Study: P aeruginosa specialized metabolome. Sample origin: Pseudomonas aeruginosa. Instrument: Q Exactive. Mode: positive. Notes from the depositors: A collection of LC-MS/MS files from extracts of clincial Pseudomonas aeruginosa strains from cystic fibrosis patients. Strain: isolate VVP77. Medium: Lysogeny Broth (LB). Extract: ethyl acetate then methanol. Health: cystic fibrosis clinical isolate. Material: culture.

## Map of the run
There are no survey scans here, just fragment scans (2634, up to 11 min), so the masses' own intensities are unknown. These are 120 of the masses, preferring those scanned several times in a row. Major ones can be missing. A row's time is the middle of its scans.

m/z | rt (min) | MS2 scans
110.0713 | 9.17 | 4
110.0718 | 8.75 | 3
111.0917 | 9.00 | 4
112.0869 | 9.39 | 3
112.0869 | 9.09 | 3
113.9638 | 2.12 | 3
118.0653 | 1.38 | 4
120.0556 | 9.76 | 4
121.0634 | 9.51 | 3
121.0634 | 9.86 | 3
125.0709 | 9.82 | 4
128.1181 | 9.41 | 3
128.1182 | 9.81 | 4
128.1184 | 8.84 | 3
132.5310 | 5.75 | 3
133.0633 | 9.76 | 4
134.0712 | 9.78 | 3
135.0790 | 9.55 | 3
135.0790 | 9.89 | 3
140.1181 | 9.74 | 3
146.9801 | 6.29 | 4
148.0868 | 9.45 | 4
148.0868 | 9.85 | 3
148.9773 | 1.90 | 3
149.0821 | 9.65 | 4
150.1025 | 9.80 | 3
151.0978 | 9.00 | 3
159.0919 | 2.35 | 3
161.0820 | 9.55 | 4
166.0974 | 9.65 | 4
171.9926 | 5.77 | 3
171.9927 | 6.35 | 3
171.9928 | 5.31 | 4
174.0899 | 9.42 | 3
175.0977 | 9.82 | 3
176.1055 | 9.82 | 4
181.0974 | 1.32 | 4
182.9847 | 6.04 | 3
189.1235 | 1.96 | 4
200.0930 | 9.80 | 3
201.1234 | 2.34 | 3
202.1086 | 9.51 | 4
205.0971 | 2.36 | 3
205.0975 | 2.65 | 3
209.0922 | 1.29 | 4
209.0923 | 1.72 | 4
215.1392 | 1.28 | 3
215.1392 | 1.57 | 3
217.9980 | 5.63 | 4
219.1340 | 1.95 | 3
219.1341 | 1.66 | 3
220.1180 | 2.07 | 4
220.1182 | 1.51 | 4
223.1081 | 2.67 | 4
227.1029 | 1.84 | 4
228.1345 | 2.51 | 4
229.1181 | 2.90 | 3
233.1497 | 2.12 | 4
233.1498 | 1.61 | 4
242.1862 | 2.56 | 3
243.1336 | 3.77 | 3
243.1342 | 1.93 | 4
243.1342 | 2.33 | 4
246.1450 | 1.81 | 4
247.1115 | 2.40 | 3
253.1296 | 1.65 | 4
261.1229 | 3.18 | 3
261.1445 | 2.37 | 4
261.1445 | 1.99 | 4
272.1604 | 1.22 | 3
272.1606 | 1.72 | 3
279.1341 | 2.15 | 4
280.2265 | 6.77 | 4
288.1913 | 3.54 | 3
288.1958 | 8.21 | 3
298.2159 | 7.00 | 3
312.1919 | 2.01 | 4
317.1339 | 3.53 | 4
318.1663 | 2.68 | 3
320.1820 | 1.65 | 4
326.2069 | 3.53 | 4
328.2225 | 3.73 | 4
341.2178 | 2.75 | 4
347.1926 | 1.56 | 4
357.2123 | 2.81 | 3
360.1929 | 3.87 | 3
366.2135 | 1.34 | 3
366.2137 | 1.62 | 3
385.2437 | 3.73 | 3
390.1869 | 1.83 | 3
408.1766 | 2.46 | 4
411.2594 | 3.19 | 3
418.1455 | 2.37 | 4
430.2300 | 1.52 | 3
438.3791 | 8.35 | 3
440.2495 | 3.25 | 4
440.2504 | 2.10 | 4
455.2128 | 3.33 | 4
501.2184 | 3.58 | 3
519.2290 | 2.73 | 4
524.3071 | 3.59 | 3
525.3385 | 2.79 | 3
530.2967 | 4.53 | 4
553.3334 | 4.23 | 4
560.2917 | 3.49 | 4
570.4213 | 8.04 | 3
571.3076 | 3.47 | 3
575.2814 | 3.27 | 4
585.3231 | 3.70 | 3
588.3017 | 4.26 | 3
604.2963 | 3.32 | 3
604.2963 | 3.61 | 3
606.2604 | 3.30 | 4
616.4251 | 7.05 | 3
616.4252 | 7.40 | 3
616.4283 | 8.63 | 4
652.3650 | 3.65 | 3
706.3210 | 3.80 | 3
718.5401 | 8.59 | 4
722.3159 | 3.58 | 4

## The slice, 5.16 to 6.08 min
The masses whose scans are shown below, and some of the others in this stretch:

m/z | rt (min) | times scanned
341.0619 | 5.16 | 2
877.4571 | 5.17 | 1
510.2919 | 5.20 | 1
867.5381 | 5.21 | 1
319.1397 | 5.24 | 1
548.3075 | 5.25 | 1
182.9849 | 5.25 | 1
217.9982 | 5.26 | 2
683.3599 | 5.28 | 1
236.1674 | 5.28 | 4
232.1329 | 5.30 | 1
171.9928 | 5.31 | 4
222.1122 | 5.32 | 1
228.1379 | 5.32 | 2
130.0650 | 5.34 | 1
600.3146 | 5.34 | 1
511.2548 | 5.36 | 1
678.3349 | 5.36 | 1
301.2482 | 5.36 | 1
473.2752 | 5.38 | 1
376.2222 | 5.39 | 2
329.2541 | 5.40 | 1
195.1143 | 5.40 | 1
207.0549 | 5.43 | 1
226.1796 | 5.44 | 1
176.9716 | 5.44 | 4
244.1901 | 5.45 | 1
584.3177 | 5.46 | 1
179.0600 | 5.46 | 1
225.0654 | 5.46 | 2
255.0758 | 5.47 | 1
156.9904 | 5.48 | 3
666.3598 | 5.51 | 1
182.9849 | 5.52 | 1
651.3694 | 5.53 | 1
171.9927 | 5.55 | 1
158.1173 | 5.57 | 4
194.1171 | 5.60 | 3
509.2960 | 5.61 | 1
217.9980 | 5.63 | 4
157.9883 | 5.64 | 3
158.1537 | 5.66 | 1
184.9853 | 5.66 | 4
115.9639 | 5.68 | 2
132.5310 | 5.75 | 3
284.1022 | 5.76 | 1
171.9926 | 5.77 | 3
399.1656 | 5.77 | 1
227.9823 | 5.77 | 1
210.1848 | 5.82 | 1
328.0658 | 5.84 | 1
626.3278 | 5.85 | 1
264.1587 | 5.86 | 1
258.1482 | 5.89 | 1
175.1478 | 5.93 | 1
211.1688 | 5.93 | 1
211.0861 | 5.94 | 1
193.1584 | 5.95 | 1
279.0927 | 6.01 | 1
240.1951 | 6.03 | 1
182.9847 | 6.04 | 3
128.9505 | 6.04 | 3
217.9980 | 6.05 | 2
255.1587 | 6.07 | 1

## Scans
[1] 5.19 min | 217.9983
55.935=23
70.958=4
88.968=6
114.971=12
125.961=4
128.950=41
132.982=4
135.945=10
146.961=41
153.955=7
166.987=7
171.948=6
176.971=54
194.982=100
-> Likely inorganic or metal-containing ion. Estimated probability 0.80.

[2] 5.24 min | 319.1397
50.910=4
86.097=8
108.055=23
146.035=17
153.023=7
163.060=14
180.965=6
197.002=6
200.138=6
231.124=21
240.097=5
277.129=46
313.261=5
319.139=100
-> Ion C15H19N4O4+, likely [M+H]+ of C15H18N4O4; structure open. This scan alone may not settle the call. Estimated probability 0.79.
Peaks:
  86.097: C5H12N+
  108.055: C5H6N3+
  146.035: C7H4N3O+
  163.060: C7H7N4O+
  231.124: C12H15N4O+ (C3H4O3 lost)
  240.097: C10H14N3O4+ (C5H5N lost)
  277.129: C13H17N4O3+ (C2H2O lost)
  319.139: C15H19N4O4+ precursor

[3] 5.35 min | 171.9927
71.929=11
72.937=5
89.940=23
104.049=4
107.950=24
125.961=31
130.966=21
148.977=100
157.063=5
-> Likely inorganic or metal-containing ion. Estimated probability 0.80.

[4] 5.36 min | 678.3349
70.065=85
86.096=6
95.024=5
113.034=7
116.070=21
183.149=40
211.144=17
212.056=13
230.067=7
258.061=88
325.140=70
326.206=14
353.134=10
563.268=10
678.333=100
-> By mass alone: 116.070 C5H10NO2+, 113.034 C4H5N2O2+, 95.024 C4H3N2O+, 86.096 C5H12N+, 70.065 C4H8N+. Possible markers: 70.065 (proline immonium).

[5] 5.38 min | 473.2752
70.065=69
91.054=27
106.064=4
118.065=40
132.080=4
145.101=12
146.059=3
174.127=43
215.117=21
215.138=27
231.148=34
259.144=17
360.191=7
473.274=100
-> Ion formula probably C25H37N4O5+. Estimated probability 0.71.
Peaks:
  70.065: C4H8N+
  91.054: C7H7+
  106.064: C7H8N+
  118.065: C8H8N+
  132.080: C9H10N+
  145.101: C11H13+
  146.059: C9H8NO+
  174.127: C12H16N+
  215.117: C13H15N2O+
  215.138: C10H19N2O3+
  231.148: C14H19N2O+
  259.144: C15H19N2O2+
  360.191: C19H26N3O4+
  473.274: C25H37N4O5+ precursor

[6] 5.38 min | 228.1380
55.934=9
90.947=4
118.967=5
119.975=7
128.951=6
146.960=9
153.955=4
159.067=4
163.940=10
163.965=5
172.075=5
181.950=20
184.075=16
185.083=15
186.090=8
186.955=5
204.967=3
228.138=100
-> Mass differences fit C3H6 to 186.090, C4H8 to 172.075.

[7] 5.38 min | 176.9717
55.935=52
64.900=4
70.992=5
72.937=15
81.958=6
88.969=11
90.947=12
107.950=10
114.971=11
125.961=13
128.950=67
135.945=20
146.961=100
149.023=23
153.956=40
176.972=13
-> Likely inorganic or metal-containing ion. Estimated probability 0.80.

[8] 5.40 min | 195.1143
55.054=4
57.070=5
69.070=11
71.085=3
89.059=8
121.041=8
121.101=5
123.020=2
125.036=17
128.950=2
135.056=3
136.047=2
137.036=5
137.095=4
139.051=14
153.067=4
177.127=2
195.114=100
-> Mass differences fit C3H6 to 153.067, C4H8 to 139.051. By mass alone: 121.101 C9H13+, 89.059 C4H9O2+, 71.085 C5H11+, 69.070 C5H9+, 57.070 C4H9+, 55.054 C4H7+. Possible markers: 89.059 (polyethylene glycol unit).

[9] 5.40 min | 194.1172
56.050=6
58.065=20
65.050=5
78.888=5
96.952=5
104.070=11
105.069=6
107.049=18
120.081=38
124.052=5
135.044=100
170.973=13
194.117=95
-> Tentatively (4-carboxyphenyl)methyl-trimethylazanium, C[N+](C)(C)Cc1ccc(C(=O)O)cc1 (C11H16NO2, [M]+). Estimated probability 0.53.
Peaks:
  56.050: C3H6N+
  58.065: C3H8N+
  104.070: C4H10NO2+ (C7H6 lost)
  105.069: C8H9+ (C3H7NO2 lost)
  107.049: C7H7O+ (C4H9NO lost)
  120.081: C8H10N+ (C3H6O2 lost)
  135.044: C8H7O2+ (C3H9N lost)
  194.117: C11H16NO2+ precursor
Possible structures for C11H16NO2 [M]+ (probability):
  (4-carboxyphenyl)methyl-trimethylazanium, C[N+](C)(C)Cc1ccc(C(=O)O)cc1: 53%
  (3-carboxyphenyl)methyl-trimethylazanium, C[N+](C)(C)Cc1cccc(C(=O)O)c1: 6%
  none of these: 41%

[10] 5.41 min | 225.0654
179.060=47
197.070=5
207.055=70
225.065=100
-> Likely phenazine-1-carboxylic acid, O=C(O)c1cccc2nc3ccccc3nc12 (C13H8N2O2, [M+H]+). Estimated probability 0.90. Likely class: Diazanaphthalenes.
Peaks:
  179.060: C12H7N2+ (CH2O2 lost)
  197.070: C12H9N2O+ (CO lost)
  207.055: C13H7N2O+ (H2O lost)
  225.065: C13H9N2O2+ precursor
Possible structures for C13H8N2O2 [M+H]+ (probability):
  phenazine-1-carboxylic acid, O=C(O)c1cccc2nc3ccccc3nc12: 90%
  none of these: 10%

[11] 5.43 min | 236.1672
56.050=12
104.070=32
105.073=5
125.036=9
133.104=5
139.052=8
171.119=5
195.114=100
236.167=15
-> By mass alone: 104.070 C4H10NO2+.

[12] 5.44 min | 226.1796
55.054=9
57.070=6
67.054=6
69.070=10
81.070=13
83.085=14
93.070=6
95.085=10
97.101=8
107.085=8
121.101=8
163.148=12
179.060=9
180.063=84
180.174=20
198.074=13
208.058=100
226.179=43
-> Ion formula probably C13H24NO2+.

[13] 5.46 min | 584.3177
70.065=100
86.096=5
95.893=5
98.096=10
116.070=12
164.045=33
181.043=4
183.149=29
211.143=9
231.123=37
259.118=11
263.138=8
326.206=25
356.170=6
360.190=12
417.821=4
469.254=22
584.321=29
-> Ion formula probably C29H42N7O6+. Estimated probability 0.67.
Peaks:
  70.065: C4H8N+
  86.096: C5H12N+
  98.096: C6H12N+
  116.070: C5H10NO2+
  164.045: C7H6N3O2+
  183.149: C10H19N2O+
  211.143: C11H19N2O2+
  263.138: C14H19N2O3+
  326.206: C16H28N3O4+
  356.170: C18H22N5O3+
  469.254: C24H33N6O4+
  584.321: C29H42N7O6+ precursor

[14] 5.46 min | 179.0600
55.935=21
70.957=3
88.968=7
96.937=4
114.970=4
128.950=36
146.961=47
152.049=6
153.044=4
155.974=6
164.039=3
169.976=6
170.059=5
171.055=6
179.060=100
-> Ion formula probably C12H7N2+. May be an in-source fragment. Much of the strong signal is not assigned to this ion.

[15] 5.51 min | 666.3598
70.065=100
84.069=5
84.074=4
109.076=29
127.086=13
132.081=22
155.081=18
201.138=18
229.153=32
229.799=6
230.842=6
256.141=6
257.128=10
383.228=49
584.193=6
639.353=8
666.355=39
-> Ion C34H48N7O7+, likely [M+H]+ of C34H47N7O7; structure open. Estimated probability 0.74.
Peaks:
  70.065: C4H8N+
  109.076: C6H9N2+
  127.086: C6H11N2O+
  132.081: C9H10N+
  155.081: C7H11N2O2+
  201.138: C13H17N2+
  229.153: C11H21N2O3+
  256.141: C10H18N5O3+
  257.128: C15H17N2O2+
  383.228: C18H31N4O5+
  639.353: C33H47N6O7+ (HCN lost)
  666.355: C34H48N7O7+ precursor

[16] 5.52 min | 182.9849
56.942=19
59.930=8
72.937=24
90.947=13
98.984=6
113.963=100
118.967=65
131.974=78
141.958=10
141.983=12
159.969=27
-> Likely inorganic or metal-containing ion. Estimated probability 0.80.

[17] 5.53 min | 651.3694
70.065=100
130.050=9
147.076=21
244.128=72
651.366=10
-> Ion formula probably C31H51N6O9+. Estimated probability 0.77.
Peaks:
  70.065: C4H8N+
  130.050: C5H8NO3+
  147.076: C5H11N2O3+
  244.128: C10H18N3O4+
  651.366: C31H51N6O9+ precursor

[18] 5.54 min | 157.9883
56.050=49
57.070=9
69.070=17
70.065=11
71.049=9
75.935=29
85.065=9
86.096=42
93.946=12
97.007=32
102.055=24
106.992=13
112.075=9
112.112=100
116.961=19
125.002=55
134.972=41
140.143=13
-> No confident match or formula.

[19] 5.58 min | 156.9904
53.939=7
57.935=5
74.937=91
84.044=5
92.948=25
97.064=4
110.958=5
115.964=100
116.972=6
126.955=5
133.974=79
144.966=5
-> Likely inorganic or metal-containing ion. Estimated probability 0.80.

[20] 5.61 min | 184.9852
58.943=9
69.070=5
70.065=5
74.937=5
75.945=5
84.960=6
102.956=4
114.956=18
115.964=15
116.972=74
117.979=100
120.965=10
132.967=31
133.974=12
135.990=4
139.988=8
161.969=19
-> Likely inorganic or metal-containing ion. Estimated probability 0.80.

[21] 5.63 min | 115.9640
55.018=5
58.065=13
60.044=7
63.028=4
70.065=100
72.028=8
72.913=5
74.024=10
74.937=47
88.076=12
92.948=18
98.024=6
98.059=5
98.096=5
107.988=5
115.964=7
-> No confident match or formula.

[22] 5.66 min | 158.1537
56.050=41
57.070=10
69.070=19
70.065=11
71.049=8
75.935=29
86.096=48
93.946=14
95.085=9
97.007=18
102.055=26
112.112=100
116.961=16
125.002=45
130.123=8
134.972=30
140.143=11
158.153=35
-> Ion C9H20NO+, likely [M+H]+ of C9H19NO; structure open. Estimated probability 0.84.
Peaks:
  56.050: C3H6N+
  57.070: C4H9+
  69.070: C5H9+ (C4H11NO lost)
  70.065: C4H8N+ (C5H12O lost)
  71.049: C4H7O+ (C5H13N lost)
  86.096: C5H12N+ (C4H8O lost)
  95.085: C7H11+
  112.112: C7H14N+ (C2H6O lost)
  130.123: C7H16NO+ (C2H4 lost)
  140.143: C9H18N+ (H2O lost)
  158.153: C9H20NO+ precursor

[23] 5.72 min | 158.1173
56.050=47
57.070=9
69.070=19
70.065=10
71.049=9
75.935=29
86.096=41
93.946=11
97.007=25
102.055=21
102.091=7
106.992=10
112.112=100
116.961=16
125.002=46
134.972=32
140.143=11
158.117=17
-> Ion C8H16NO2+, likely [M+H]+ of C8H15NO2; structure open. Estimated probability 0.80. Likely class: Carboxylic acids and derivatives.
Peaks:
  56.050: C3H6N+
  57.070: C4H9+
  69.070: C5H9+ (C3H7NO2 lost)
  70.065: C4H8N+ (C4H8O2 lost)
  71.049: C4H7O+ (C4H9NO lost)
  86.096: C5H12N+ (C3H4O2 lost)
  102.055: C4H8NO2+ (C4H8 lost)
  102.091: C5H12NO+ (C3H4O lost)
  112.112: C7H14N+ (CH2O2 lost)
  158.117: C8H16NO2+ precursor

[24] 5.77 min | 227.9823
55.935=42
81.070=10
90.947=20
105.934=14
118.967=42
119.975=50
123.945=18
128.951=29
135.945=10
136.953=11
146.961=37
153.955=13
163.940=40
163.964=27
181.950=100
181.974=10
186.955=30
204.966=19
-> Likely inorganic or metal-containing ion. Estimated probability 0.80.

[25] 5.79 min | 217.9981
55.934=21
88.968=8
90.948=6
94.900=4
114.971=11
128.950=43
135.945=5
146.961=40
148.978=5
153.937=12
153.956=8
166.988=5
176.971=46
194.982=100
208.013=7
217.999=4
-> Likely inorganic or metal-containing ion. Estimated probability 0.80.

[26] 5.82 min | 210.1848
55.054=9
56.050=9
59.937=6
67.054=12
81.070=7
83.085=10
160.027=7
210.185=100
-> Ion C13H24NO+, likely [M+H]+ of C13H23NO; structure open. Estimated probability 0.73.
Peaks:
  55.054: C4H7+
  56.050: C3H6N+
  67.054: C5H7+
  81.070: C6H9+
  83.085: C6H11+
  210.185: C13H24NO+ precursor

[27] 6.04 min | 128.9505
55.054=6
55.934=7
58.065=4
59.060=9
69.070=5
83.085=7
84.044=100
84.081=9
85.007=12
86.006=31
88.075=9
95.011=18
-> Ion formula probably C2H3Cl2O2+. The call may need more than this one scan. Much of the strong signal is not assigned to this ion.

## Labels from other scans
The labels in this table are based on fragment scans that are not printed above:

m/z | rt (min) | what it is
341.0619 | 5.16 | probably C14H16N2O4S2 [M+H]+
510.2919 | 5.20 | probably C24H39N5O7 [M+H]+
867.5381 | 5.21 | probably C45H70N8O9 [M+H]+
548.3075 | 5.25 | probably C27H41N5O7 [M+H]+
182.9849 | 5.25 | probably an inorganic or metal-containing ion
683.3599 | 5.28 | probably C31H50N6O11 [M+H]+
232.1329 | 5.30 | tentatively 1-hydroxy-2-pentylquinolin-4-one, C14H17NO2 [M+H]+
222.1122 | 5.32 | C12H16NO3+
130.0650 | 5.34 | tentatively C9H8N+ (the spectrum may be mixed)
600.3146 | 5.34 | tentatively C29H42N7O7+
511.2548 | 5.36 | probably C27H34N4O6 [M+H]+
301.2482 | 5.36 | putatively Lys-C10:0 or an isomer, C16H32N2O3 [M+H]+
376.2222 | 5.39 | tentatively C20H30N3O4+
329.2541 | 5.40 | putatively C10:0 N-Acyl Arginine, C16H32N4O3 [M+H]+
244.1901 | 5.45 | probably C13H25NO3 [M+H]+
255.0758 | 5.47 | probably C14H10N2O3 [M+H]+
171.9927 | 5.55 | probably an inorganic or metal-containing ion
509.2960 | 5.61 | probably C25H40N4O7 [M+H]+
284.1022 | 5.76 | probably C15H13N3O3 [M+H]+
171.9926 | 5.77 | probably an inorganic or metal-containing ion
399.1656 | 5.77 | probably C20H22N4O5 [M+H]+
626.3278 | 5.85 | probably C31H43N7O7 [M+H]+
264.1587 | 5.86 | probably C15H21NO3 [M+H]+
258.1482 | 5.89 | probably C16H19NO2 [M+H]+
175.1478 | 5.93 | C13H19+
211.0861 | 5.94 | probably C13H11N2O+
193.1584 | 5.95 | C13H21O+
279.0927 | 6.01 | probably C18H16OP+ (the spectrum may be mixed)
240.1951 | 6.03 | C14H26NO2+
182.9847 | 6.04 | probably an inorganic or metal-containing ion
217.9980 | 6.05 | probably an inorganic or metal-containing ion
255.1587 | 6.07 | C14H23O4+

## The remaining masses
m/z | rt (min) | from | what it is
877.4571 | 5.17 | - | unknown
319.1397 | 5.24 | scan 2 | probably C15H18N4O4 [M+H]+
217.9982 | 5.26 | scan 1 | probably an inorganic or metal-containing ion
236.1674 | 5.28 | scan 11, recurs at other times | unknown (perhaps background, or a peak's tail)
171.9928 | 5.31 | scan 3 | probably an inorganic or metal-containing ion
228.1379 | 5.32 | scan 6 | unknown
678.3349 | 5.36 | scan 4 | unknown
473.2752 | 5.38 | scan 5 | tentatively C25H37N4O5+
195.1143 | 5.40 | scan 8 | unknown
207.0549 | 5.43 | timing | probably [M+H-H2O]+ of the molecule that gives 225.0654 (likely phenazine-1-carboxylic acid)
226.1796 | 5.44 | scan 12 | tentatively C13H24NO2+
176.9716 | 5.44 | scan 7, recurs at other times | probably an inorganic or metal-containing ion (perhaps background, or a peak's tail)
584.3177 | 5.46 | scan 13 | tentatively C29H42N7O6+
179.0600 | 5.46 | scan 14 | tentatively C12H7N2+ (the spectrum may be mixed)
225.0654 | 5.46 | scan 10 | likely phenazine-1-carboxylic acid, C13H8N2O2 [M+H]+
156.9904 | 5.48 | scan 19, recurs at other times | probably an inorganic or metal-containing ion (perhaps background, or a peak's tail)
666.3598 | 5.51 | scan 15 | probably C34H47N7O7 [M+H]+
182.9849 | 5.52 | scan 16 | probably an inorganic or metal-containing ion
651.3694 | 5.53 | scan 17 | tentatively C31H51N6O9+
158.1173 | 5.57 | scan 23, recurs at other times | probably C8H15NO2 [M+H]+ (perhaps background, or a peak's tail)
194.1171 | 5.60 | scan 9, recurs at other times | tentatively (4-carboxyphenyl)methyl-trimethylazanium, C11H16NO2 [M]+, usually a lab contaminant (perhaps background, or a peak's tail)
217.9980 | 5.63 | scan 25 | probably an inorganic or metal-containing ion
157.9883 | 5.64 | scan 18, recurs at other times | unknown (perhaps background, or a peak's tail)
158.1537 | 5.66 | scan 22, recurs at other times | probably C9H19NO [M+H]+ (perhaps background, or a peak's tail)
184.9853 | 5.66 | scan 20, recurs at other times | probably an inorganic or metal-containing ion (perhaps background, or a peak's tail)
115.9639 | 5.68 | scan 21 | unknown
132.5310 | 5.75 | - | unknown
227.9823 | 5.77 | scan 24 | probably an inorganic or metal-containing ion
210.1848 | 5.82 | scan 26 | probably C13H23NO [M+H]+
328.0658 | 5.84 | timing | probably [M+2Na-H]+ of the molecule that gives 284.1022 (C15H13N3O3)
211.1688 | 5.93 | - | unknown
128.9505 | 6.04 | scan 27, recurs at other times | tentatively C2H3Cl2O2+ (the spectrum may be mixed) (perhaps background, or a peak's tail)

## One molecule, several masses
- At 5.46 min, 2 masses probably come from one molecule, likely phenazine-1-carboxylic acid (C13H8N2O2): 225.0654 [M+H]+ and 207.0549 [M+H-H2O]+.
- At 5.76 min, 2 masses probably come from one molecule, C15H13N3O3: 284.1022 [M+H]+ and 328.0658 [M+2Na-H]+.